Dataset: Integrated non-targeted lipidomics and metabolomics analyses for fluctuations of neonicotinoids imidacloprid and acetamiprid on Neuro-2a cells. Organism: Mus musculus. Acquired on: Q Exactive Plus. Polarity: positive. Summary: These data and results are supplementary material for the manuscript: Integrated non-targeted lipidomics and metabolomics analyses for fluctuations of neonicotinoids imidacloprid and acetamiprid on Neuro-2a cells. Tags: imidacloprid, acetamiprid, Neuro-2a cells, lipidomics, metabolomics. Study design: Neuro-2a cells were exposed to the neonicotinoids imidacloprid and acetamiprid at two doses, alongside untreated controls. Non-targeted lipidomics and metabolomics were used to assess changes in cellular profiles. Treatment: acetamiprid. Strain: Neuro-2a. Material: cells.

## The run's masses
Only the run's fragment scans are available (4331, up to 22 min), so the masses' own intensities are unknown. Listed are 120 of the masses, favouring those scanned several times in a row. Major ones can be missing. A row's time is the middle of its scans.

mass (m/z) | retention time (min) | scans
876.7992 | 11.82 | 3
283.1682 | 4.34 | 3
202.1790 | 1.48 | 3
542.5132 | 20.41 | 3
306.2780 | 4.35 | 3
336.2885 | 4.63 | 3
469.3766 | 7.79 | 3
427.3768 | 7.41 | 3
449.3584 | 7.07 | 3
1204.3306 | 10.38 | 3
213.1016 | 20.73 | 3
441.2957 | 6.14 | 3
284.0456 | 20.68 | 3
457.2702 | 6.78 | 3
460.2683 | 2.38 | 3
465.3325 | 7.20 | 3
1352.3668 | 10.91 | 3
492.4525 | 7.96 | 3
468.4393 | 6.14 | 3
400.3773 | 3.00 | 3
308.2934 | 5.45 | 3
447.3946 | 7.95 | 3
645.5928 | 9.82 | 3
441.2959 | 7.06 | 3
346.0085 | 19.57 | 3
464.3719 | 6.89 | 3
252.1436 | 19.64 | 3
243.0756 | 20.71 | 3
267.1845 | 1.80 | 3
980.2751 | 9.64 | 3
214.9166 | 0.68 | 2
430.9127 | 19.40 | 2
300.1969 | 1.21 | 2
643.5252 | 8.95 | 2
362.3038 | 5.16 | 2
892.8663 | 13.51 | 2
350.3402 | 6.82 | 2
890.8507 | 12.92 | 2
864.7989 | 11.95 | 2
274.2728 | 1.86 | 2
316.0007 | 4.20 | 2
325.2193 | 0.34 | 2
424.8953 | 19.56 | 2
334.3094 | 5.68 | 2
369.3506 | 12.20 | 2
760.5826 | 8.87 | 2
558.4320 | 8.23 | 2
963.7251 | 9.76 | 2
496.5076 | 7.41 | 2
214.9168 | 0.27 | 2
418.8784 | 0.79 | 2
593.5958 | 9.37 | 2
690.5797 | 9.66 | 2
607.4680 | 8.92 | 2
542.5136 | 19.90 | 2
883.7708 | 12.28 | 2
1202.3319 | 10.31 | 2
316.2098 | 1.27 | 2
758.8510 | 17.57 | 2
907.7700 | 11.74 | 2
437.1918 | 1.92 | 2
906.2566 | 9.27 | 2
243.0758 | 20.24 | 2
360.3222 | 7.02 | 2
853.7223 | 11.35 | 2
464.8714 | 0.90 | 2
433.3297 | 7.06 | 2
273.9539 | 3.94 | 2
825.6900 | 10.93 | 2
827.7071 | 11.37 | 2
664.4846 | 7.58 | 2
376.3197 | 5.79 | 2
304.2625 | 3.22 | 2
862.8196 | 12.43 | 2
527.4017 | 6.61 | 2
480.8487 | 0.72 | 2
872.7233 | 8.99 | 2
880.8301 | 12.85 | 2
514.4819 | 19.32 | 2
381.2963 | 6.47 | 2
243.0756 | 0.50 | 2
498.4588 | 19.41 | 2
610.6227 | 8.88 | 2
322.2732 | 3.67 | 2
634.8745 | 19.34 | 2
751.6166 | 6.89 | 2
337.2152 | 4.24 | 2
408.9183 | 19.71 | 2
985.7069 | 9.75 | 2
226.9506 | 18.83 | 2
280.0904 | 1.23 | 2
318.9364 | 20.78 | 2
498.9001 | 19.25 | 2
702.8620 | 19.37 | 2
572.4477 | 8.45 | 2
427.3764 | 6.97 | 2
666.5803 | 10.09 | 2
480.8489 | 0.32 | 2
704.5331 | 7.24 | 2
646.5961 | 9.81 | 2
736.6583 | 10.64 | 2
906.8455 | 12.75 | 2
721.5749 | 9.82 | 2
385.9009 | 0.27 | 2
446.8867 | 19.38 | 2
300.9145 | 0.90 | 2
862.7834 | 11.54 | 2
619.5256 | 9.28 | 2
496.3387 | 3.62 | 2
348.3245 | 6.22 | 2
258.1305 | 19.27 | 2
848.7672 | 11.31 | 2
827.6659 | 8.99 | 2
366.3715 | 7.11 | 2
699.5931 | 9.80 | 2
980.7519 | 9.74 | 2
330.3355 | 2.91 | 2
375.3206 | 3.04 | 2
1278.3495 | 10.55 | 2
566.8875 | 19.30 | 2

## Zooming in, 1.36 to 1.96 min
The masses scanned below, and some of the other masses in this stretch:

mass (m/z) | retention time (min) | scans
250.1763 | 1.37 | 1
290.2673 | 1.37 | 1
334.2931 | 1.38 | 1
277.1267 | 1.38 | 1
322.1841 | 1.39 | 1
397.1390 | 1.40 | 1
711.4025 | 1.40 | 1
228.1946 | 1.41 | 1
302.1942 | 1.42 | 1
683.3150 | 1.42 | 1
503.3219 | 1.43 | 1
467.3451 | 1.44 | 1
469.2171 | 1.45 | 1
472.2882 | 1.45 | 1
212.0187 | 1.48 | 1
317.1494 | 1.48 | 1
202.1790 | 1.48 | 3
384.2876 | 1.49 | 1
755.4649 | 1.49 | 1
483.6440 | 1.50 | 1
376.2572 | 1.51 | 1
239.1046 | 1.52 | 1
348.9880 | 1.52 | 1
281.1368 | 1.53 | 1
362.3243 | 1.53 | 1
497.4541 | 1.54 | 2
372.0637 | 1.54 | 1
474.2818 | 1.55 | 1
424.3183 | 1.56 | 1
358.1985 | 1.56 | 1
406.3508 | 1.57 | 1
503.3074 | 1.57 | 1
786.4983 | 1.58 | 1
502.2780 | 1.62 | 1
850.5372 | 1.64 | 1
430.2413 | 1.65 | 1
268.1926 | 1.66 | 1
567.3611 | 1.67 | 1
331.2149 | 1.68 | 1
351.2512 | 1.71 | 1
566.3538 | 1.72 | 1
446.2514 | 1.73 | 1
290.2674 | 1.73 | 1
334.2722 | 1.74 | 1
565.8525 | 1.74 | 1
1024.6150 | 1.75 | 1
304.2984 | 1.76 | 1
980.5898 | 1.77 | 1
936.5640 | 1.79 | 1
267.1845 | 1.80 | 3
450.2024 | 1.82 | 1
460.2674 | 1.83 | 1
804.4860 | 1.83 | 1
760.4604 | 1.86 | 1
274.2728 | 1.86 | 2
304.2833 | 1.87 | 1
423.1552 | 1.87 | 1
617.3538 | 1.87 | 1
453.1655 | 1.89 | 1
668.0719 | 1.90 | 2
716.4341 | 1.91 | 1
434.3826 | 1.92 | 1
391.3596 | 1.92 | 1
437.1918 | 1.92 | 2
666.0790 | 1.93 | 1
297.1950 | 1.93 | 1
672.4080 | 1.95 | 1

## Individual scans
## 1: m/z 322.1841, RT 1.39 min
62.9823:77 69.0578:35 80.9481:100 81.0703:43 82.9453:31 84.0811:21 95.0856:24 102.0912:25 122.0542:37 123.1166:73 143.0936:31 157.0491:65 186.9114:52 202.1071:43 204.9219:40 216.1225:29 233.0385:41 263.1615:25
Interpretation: Tentative composition C14H28NO7+. This spectrum alone may not be enough to confirm it.
Annotated peaks:
- 216.1225: C10H18NO4+ (loss of C4H10O3)
- 202.1071: C9H16NO4+ (loss of C5H12O3)
- 157.0491: C7H9O4+
- 95.0856: C7H11+
- 81.0703: C6H9+

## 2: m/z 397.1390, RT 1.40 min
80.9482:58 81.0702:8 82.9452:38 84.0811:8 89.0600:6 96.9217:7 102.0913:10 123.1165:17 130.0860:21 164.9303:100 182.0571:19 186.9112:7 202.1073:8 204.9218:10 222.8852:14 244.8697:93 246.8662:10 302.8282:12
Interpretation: Tentative composition C21H26KO5+. Another ion of the same compound would help confirm this. Much of the strong signal is not assigned to this ion.

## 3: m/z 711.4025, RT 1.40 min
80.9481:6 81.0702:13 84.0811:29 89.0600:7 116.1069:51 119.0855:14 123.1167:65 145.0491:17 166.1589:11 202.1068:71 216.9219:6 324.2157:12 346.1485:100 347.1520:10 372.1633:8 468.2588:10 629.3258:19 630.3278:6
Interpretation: Fragments with one fitting formula: 166.1589 C11H20N+, 119.0855 C9H11+, 116.1069 C6H14NO+, 89.0600 C4H9O2+, 84.0811 C5H10N+, 81.0702 C6H9+. Often a marker: 84.0811 (lysine or pipecolate immonium); isomers are possible. Ranked ion formulas (unconfirmed): C36H59N2O12+ 0.21. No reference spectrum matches.

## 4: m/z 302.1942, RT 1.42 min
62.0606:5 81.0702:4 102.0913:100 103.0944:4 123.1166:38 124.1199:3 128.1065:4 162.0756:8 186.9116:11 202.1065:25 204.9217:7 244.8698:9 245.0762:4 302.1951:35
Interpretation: [M+H]+ of C15H27NO5; a weak lead is CC1(C)CC(OC(=O)CCC(=O)O)CC(C)(C)N1CCO or something close to it.
Annotated peaks:
- 302.1951: C15H28NO5+ precursor
- 202.1065: C9H16NO4+ (loss of C6H12O)
- 162.0756: C6H12NO4+ (loss of C9H16O)
- 128.1065: C7H14NO+ (loss of C8H14O4)
- 102.0913: C5H12NO+
- 81.0702: C6H9+
- 62.0606: C2H8NO+

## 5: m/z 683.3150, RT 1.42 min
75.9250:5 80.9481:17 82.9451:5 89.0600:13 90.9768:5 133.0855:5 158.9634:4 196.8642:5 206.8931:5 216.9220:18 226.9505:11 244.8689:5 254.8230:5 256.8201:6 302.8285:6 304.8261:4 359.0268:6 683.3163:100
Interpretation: Tentative composition C39H48NaO9+. Another ion of the same compound would help confirm this.

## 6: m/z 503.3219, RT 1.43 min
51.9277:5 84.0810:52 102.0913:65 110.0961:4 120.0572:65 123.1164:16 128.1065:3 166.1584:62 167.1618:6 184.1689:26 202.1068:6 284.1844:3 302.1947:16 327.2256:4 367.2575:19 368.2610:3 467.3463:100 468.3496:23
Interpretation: Losses from the precursor: HCl to 467.3463. Fragments with one fitting formula: 166.1584 C11H20N+, 102.0913 C5H12NO+, 84.0810 C5H10N+. Often a marker: 84.0810 (lysine or pipecolate immonium); isomers are possible. Formula: undetermined. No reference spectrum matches.

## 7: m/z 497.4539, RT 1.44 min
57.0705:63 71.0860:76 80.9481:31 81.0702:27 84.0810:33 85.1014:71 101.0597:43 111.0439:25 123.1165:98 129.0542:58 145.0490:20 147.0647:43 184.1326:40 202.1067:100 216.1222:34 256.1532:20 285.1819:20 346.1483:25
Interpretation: Fragments with one fitting formula: 129.0542 C6H9O3+, 111.0439 C6H7O2+, 101.0597 C5H9O2+, 85.1014 C6H13+, 84.0810 C5H10N+, 81.0702 C6H9+, 71.0860 C5H11+, 57.0705 C4H9+. Often a marker: 84.0810 (lysine or pipecolate immonium); isomers are possible. Formula: undetermined. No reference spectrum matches.

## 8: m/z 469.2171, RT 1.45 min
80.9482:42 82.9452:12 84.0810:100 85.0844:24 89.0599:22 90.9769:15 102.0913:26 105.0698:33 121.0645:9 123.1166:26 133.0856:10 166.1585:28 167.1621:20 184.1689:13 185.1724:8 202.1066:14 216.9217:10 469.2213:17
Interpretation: Fragments with one fitting formula: 166.1585 C11H20N+, 133.0856 C6H13O3+, 121.0645 C8H9O+, 105.0698 C8H9+, 102.0913 C5H12NO+, 89.0599 C4H9O2+, 84.0810 C5H10N+. Often a marker: 89.0599 (polyethylene glycol unit), 84.0810 (lysine or pipecolate immonium); isomers are possible. Formula: undetermined. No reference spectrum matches.

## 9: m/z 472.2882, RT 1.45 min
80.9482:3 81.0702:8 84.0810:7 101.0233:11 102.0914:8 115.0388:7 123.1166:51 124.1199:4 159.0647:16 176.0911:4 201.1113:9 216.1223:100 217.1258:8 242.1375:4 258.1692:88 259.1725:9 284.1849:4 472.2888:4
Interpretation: Ranked ion formulas (unconfirmed): C24H42NO8+ 0.72. Under C24H42NO8+: fragments: 258.1692 C13H24NO4+, 216.1223 C10H18NO4+, 201.1113 C10H17O4+, 159.0647 C7H11O4+, 115.0388 C5H7O3+, 101.0233 C4H5O3+, 81.0702 C6H9+. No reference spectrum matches.

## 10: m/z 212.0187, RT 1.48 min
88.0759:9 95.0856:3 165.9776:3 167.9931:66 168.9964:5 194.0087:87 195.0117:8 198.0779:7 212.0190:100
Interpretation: Likely 2-(1,3-benzothiazol-2-ylsulfanyl)ethanol, OCCSc1nc2ccccc2s1 (C9H9NOS2, [M+H]+). Class: Benzothiazoles.
Chance of each structure for C9H9NOS2 [M+H]+:
- 2-(1,3-benzothiazol-2-ylsulfanyl)ethanol, OCCSc1nc2ccccc2s1: 77%
- not listed: 23%
Annotated peaks:
- 212.0190: C9H10NOS2+ precursor
- 194.0087: C9H8NS2+ (loss of H2O)
- 167.9931: C7H6NS2+ (loss of C2H4O)

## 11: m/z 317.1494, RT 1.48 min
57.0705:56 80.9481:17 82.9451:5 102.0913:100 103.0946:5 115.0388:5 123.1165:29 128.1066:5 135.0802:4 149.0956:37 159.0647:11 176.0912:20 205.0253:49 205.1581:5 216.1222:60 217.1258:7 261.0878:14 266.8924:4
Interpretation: Losses from the precursor: C4H8 to 261.0878. Fragments with one fitting formula: 128.1066 C7H14NO+, 102.0913 C5H12NO+, 57.0705 C4H9+. Formula: undetermined. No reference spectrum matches.

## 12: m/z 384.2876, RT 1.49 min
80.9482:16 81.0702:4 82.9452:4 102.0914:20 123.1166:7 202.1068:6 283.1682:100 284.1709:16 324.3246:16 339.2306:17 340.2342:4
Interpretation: Tentative composition C25H38NO2+. This scan alone may not settle the call.
Annotated peaks:
- 339.2306: C23H31O2+ (loss of C2H7N)
- 283.1682: C19H23O2+ (loss of C6H15N)
- 102.0914: C5H12NO+

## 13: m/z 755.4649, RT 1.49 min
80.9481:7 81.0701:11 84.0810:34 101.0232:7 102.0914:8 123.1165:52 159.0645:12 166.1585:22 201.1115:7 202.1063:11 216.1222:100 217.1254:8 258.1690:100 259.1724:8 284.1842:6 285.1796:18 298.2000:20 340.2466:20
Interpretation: Fragments with one fitting formula: 166.1585 C11H20N+, 102.0914 C5H12NO+, 101.0232 C4H5O3+, 84.0810 C5H10N+, 81.0701 C6H9+. Often a marker: 84.0810 (lysine or pipecolate immonium); isomers are possible. Formula: undetermined. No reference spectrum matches.

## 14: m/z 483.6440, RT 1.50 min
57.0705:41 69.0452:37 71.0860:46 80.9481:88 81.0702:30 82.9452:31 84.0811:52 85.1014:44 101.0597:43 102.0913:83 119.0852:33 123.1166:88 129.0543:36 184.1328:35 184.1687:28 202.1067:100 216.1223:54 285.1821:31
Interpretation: Fragments with one fitting formula: 129.0543 C6H9O3+, 119.0852 C9H11+, 102.0913 C5H12NO+, 101.0597 C5H9O2+, 85.1014 C6H13+, 84.0811 C5H10N+, 81.0702 C6H9+, 71.0860 C5H11+, 69.0452 C3H5N2+, 57.0705 C4H9+. Often a marker: 84.0811 (lysine or pipecolate immonium); isomers are possible. Formula: undetermined. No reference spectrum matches.

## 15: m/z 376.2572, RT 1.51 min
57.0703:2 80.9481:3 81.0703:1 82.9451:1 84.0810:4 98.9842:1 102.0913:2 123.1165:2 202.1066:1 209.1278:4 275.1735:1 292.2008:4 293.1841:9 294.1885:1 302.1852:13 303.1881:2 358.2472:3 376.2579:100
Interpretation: Likely CC(C)(C)C(=O)Nc1cc(NC(=O)C(C)(C)C)cc(NC(=O)C(C)(C)C)c1 (C21H33N3O3, [M+H]+).
Chance of each structure for C21H33N3O3 [M+H]+:
- CC(C)(C)C(=O)Nc1cc(NC(=O)C(C)(C)C)cc(NC(=O)C(C)(C)C)c1: 74%
- not listed: 26%
Annotated peaks:
- 376.2579: C21H34N3O3+ precursor
- 358.2472: C21H32N3O2+ (loss of H2O)
- 302.1852: C17H24N3O2+ (loss of C4H10O)
- 292.2008: C16H26N3O2+ from *Nc1cc(NC(=O)C(C)(C)C)cc(NC(=O)C(C)(C)C)c1
- 209.1278: C11H17N2O2+ (loss of C10H17NO)
- 102.0913: C5H12NO+ from *NC(=O)C(C)(C)C
- 84.0810: C5H10N+
- 81.0703: C6H9+
- 57.0703: C4H9+ from *C(C)(C)C

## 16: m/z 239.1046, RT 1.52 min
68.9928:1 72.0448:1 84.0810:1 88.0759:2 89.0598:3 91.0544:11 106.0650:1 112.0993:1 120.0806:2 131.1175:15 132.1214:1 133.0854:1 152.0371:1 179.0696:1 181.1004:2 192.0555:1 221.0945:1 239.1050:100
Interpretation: Likely 4-(2-Hydroxyethyl)-1-piperazineethanesulfonic acid, O=S(=O)(O)CCN1CCN(CCO)CC1 (C8H18N2O4S, [M+H]+).
Chance of each structure for C8H18N2O4S [M+H]+:
- 4-(2-Hydroxyethyl)-1-piperazineethanesulfonic acid, O=S(=O)(O)CCN1CCN(CCO)CC1: 86%
- not listed: 14%
Annotated peaks:
- 239.1050: C8H19N2O4S+ precursor
- 221.0945: C8H17N2O3S+ (loss of H2O)
- 181.1004: C6H17N2O2S+ (loss of C2H2O2)
- 152.0371: C4H10NO3S+ (loss of C4H9NO)
- 133.0854: C6H13O3+ (loss of C2H6N2OS)
- 131.1175: C6H15N2O+ from *N1CCN(CCO)CC1
- 120.0806: C8H10N+
- 91.0544: C7H7+
- 89.0598: C4H9O2+ (loss of C4H10N2O2S)
- 88.0759: C4H10NO+ (loss of C4H9NO3S)
- 72.0448: C3H6NO+ (loss of C5H13NO3S)

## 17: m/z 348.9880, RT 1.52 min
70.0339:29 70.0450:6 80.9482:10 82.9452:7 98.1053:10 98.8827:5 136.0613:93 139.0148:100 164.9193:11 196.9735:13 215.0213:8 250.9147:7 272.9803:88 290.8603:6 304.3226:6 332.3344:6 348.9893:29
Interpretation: Tentative composition C9H18Cl3NaO4P+. This spectrum alone may not be enough to confirm it.

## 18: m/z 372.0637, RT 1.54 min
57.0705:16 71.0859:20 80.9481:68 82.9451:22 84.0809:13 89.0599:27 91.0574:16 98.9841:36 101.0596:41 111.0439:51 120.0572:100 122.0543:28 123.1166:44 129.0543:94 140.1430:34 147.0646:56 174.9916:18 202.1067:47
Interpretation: Fragments with one fitting formula: 140.1430 C9H18N+, 129.0543 C6H9O3+, 111.0439 C6H7O2+, 101.0596 C5H9O2+, 89.0599 C4H9O2+, 84.0809 C5H10N+, 71.0859 C5H11+, 57.0705 C4H9+. Often a marker: 89.0599 (polyethylene glycol unit); isomers are possible. Formula: undetermined. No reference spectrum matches.

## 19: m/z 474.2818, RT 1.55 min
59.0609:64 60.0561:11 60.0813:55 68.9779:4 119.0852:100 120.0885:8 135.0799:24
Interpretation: Fragments with one fitting formula: 119.0852 C9H11+, 60.0813 C3H10N+, 59.0609 C2H7N2+. Formula: undetermined. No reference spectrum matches.

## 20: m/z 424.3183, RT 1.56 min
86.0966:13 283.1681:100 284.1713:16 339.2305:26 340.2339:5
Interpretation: Fragments with one fitting formula: 86.0966 C5H12N+. Ranked ion formulas (unconfirmed): C28H42NO2+ 0.45. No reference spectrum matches.

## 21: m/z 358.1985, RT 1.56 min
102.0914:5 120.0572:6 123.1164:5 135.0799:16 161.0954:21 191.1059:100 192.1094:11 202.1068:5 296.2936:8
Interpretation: Likely Bisphenol A diglycidyl ether, CC(C)(c1ccc(OCC2CO2)cc1)c1ccc(OCC2CO2)cc1 (C21H24O4, [M+NH4]+). Class: Benzene and substituted derivatives.
Chance of each structure for C21H24O4 [M+NH4]+:
- Bisphenol A diglycidyl ether, CC(C)(c1ccc(OCC2CO2)cc1)c1ccc(OCC2CO2)cc1: 88%
- not listed: 12%
Annotated peaks:
- 202.1068: C9H16NO4+ (loss of C12H12)
- 191.1059: C12H15O2+ from *C(C)(C)c1ccc(OCC2CO2)cc1
- 161.0954: C11H13O+ (loss of C10H15NO3)
- 135.0799: C9H11O+

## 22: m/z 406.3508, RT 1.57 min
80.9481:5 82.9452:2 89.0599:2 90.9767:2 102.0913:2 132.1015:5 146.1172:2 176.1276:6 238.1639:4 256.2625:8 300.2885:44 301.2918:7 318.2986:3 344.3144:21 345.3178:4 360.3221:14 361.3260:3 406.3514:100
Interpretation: Tentative composition C22H48NO5+.
Annotated peaks:
- 406.3514: C22H48NO5+ precursor
- 344.3144: C20H42NO3+ (loss of C2H6O2)
- 300.2885: C18H38NO2+ (loss of C4H10O3)
- 256.2625: C16H34NO+ (loss of C6H14O4)
- 238.1639: C10H24NO5+ (loss of C12H24)
- 176.1276: C8H18NO3+
- 146.1172: C7H16NO2+
- 132.1015: C6H14NO2+
- 102.0913: C5H12NO+

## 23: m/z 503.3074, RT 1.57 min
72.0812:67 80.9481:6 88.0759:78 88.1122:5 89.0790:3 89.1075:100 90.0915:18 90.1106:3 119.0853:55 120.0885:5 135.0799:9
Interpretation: Fragments with one fitting formula: 119.0853 C9H11+, 90.0915 C4H12NO+, 89.1075 C4H13N2+, 88.1122 C5H14N+, 88.0759 C4H10NO+, 72.0812 C4H10N+. Formula: undetermined. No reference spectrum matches.

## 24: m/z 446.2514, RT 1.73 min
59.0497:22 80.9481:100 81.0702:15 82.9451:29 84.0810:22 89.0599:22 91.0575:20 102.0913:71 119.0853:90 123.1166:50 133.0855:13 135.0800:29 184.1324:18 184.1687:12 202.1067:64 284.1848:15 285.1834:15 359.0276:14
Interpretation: Tentative composition C25H36NO6+. This spectrum alone may not be enough to confirm it.
Annotated peaks:
- 284.1848: C15H26NO4+ (loss of C10H10O2)
- 202.1067: C9H16NO4+
- 184.1687: C11H22NO+
- 184.1324: C10H18NO2+
- 135.0800: C9H11O+
- 119.0853: C9H11+
- 102.0913: C5H12NO+
- 84.0810: C5H10N+
- 81.0702: C6H9+
- 59.0497: C3H7O+

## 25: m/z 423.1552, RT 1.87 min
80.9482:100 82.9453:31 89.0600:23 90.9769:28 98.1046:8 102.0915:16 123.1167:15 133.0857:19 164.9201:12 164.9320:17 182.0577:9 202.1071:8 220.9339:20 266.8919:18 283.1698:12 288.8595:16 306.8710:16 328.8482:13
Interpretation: Fragments with one fitting formula: 133.0857 C6H13O3+, 102.0915 C5H12NO+, 89.0600 C4H9O2+. Often a marker: 133.0857 (polyethylene glycol unit), 89.0600 (polyethylene glycol unit); isomers are possible. Formula: undetermined. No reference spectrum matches.

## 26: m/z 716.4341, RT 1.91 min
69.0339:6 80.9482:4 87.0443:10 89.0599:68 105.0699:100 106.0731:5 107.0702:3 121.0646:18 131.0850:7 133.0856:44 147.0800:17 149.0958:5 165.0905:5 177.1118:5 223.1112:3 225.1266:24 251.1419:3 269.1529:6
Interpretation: Tentative composition C40H62NO10+.
Annotated peaks:
- 269.1529: C18H21O2+
- 225.1266: C16H17O+
- 165.0905: C10H13O2+
- 149.0958: C10H13O+
- 147.0800: C10H11O+
- 131.0850: C10H11+
- 121.0646: C8H9O+
- 105.0699: C8H9+
- 87.0443: C4H7O2+
- 69.0339: C4H5O+

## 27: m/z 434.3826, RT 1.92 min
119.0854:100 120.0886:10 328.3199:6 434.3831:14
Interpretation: Ranked ion formulas (unconfirmed): C24H52NO5+ 0.79. Under C24H52NO5+: assigned product ions: 328.3199 C20H42NO2+, 119.0854 C9H11+. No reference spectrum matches.

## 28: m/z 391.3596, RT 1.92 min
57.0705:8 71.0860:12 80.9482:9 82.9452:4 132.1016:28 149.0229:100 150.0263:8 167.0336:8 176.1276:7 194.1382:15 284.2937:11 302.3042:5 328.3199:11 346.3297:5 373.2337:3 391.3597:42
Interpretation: Tentative composition C22H48NO4+. What was isolated is the M+1 isotope of that ion.

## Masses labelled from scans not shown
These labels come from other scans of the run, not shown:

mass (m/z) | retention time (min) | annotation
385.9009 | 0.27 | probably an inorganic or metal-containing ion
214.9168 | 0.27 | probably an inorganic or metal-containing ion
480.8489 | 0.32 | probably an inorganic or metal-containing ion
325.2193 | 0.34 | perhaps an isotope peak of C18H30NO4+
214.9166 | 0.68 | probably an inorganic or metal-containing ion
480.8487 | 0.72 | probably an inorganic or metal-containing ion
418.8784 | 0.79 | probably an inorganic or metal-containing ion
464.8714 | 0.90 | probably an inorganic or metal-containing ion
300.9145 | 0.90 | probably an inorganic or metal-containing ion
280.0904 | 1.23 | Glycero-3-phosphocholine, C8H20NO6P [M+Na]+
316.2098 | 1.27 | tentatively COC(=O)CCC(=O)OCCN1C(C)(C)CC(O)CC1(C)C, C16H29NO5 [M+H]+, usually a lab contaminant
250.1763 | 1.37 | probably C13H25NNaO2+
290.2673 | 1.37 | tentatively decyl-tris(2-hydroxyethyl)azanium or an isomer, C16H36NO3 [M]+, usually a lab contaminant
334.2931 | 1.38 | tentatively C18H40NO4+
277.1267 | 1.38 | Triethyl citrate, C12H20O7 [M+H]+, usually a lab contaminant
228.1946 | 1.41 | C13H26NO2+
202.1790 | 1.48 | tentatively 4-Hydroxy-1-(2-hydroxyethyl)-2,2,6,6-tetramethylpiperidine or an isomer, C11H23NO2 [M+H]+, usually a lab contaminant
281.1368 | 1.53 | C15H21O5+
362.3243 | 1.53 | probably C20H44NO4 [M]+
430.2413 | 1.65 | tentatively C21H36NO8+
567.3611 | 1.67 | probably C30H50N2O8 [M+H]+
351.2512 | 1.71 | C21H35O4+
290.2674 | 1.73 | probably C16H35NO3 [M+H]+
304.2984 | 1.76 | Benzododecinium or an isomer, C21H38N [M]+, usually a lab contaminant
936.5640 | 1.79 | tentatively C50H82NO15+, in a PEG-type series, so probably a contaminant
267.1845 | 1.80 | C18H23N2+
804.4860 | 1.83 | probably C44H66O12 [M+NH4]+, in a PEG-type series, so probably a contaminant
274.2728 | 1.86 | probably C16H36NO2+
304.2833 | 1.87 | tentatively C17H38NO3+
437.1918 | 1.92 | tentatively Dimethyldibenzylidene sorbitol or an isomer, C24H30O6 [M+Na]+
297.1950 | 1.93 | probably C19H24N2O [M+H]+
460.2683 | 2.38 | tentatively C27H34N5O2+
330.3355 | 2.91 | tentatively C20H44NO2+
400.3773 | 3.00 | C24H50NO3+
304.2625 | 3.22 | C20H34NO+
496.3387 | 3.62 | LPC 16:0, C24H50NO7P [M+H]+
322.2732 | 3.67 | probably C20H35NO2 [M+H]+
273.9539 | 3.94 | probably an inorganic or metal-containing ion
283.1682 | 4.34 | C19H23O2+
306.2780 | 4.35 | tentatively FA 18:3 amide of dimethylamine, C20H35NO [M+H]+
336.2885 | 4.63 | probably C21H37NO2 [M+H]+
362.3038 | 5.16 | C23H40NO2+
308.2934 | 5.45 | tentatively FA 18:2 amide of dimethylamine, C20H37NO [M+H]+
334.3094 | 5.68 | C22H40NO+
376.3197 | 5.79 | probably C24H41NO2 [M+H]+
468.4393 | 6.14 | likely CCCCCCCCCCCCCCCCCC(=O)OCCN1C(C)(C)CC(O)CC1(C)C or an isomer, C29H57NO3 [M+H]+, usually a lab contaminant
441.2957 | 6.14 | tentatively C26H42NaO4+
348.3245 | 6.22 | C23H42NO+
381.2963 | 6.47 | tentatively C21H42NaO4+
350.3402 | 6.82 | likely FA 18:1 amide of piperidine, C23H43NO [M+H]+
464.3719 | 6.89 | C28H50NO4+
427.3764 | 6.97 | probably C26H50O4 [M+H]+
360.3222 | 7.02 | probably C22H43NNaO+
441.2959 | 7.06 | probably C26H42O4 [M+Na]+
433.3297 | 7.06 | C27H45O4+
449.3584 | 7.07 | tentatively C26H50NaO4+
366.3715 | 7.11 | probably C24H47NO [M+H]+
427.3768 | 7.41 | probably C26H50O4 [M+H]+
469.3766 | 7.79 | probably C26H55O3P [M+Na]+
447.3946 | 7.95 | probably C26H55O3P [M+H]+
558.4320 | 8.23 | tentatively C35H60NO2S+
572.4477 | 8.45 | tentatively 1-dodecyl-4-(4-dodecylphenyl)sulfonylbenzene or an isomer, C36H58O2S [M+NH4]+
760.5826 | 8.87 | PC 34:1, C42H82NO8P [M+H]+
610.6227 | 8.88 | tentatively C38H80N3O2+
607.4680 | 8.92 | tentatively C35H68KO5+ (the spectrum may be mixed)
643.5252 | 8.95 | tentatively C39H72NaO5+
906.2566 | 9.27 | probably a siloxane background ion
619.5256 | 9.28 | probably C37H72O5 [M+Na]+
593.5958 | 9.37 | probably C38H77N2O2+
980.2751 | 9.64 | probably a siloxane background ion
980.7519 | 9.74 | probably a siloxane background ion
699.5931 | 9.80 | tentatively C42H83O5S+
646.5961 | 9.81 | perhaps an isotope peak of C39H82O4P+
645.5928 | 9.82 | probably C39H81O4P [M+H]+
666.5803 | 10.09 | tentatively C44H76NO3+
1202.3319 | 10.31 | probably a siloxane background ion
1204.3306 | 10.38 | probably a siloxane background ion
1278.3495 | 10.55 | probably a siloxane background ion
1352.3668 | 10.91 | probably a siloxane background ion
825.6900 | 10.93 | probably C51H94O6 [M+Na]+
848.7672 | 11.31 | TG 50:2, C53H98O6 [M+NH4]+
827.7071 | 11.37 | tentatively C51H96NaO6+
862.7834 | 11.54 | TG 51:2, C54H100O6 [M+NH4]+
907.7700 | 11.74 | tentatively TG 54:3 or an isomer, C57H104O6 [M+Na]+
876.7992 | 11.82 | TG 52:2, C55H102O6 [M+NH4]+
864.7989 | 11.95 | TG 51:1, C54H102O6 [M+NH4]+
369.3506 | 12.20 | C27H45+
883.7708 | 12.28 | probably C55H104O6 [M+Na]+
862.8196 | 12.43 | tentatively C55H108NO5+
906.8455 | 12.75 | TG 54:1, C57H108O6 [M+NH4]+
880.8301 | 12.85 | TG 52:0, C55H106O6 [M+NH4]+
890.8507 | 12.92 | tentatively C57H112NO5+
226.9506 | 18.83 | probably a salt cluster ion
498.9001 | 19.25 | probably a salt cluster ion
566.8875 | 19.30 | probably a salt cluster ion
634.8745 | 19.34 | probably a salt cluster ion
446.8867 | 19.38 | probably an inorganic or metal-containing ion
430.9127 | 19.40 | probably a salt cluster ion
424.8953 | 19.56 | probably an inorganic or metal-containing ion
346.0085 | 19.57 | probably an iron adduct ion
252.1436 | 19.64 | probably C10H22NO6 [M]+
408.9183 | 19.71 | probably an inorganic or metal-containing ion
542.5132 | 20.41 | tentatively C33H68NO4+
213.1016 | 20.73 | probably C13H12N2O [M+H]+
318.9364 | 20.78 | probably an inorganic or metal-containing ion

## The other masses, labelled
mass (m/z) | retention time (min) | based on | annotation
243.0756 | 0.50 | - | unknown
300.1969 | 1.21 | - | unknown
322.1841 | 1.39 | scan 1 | tentatively C14H28NO7+
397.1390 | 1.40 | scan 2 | tentatively C21H26KO5+ (the spectrum may be mixed)
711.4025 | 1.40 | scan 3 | unknown
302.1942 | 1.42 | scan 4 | tentatively CC1(C)CC(OC(=O)CCC(=O)O)CC(C)(C)N1CCO or an isomer, C15H27NO5 [M+H]+, usually a lab contaminant
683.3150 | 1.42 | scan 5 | tentatively C39H48NaO9+
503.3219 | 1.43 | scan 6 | unknown
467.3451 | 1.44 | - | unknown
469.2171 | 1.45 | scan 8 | unknown
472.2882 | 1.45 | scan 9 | unknown
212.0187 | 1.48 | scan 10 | likely 2-(1,3-benzothiazol-2-ylsulfanyl)ethanol, C9H9NOS2 [M+H]+, usually a lab contaminant
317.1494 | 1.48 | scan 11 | unknown
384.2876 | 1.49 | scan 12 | tentatively C25H38NO2+
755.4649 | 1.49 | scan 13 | unknown
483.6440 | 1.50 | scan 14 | unknown
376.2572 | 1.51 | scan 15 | likely CC(C)(C)C(=O)Nc1cc(NC(=O)C(C)(C)C)cc(NC(=O)C(C)(C)C)c1, C21H33N3O3 [M+H]+, usually a lab contaminant
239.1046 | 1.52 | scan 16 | likely 4-(2-Hydroxyethyl)-1-piperazineethanesulfonic acid, C8H18N2O4S [M+H]+, usually a lab contaminant
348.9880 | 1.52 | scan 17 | tentatively C9H18Cl3NaO4P+
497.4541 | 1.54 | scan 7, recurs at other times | unknown (perhaps background, or a peak's tail)
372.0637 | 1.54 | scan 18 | unknown
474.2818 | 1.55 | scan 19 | unknown
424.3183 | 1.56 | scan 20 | unknown
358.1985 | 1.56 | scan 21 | likely Bisphenol A diglycidyl ether, C21H24O4 [M+NH4]+, usually a lab contaminant
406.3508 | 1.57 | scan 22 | tentatively C22H48NO5+
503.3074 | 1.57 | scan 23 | unknown
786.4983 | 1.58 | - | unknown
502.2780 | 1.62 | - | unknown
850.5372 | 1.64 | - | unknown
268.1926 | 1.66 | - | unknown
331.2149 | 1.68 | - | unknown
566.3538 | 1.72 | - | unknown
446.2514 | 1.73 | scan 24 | tentatively C25H36NO6+
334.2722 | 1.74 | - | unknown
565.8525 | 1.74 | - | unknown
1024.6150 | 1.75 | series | probably a PEG-type polymer or detergent, in a series with steps of C2H4O
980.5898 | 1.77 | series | probably a PEG-type polymer or detergent, in a series with steps of C2H4O
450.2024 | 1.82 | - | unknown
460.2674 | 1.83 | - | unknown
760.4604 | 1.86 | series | probably a PEG-type polymer or detergent, in a series with steps of C2H4O
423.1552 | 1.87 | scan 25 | unknown
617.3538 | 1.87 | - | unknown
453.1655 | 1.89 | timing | probably [M+K]+ of the molecule that gives 437.1918 (tentatively Dimethyldibenzylidene sorbitol or an isomer)
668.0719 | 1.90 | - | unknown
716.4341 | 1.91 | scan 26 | tentatively C40H62NO10+, in a PEG-type series, so probably a contaminant
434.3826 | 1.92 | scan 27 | unknown
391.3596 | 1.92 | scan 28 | perhaps an isotope peak of C22H48NO4+
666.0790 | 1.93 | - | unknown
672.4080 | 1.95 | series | probably a PEG-type polymer or detergent, in a series with steps of C2H4O
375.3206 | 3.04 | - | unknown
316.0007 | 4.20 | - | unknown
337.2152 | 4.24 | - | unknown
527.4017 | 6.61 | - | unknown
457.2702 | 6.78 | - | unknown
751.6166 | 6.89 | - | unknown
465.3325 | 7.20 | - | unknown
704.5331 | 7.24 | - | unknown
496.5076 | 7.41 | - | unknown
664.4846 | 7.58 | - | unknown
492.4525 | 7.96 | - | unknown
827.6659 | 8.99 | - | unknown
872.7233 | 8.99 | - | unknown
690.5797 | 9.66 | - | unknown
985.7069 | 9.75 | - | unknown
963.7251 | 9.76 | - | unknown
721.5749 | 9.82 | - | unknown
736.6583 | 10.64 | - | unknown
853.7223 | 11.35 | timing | probably [M+Na]+ of the molecule that gives 848.7672 (TG 50:2)
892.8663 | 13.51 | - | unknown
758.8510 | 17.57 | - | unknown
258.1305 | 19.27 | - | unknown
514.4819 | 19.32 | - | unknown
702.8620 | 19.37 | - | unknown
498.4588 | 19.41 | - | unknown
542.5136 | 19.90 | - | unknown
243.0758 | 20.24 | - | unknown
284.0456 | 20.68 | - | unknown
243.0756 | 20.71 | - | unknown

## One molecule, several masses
- At 1.92 min, 2 masses probably come from one molecule, tentatively Dimethyldibenzylidene sorbitol or an isomer (C24H30O6): 437.1918 [M+Na]+ and 453.1655 [M+K]+.
- At 11.31 min, 2 masses probably come from one molecule, TG 50:2 (C53H98O6): 848.7672 [M+NH4]+ and 853.7223 [M+Na]+.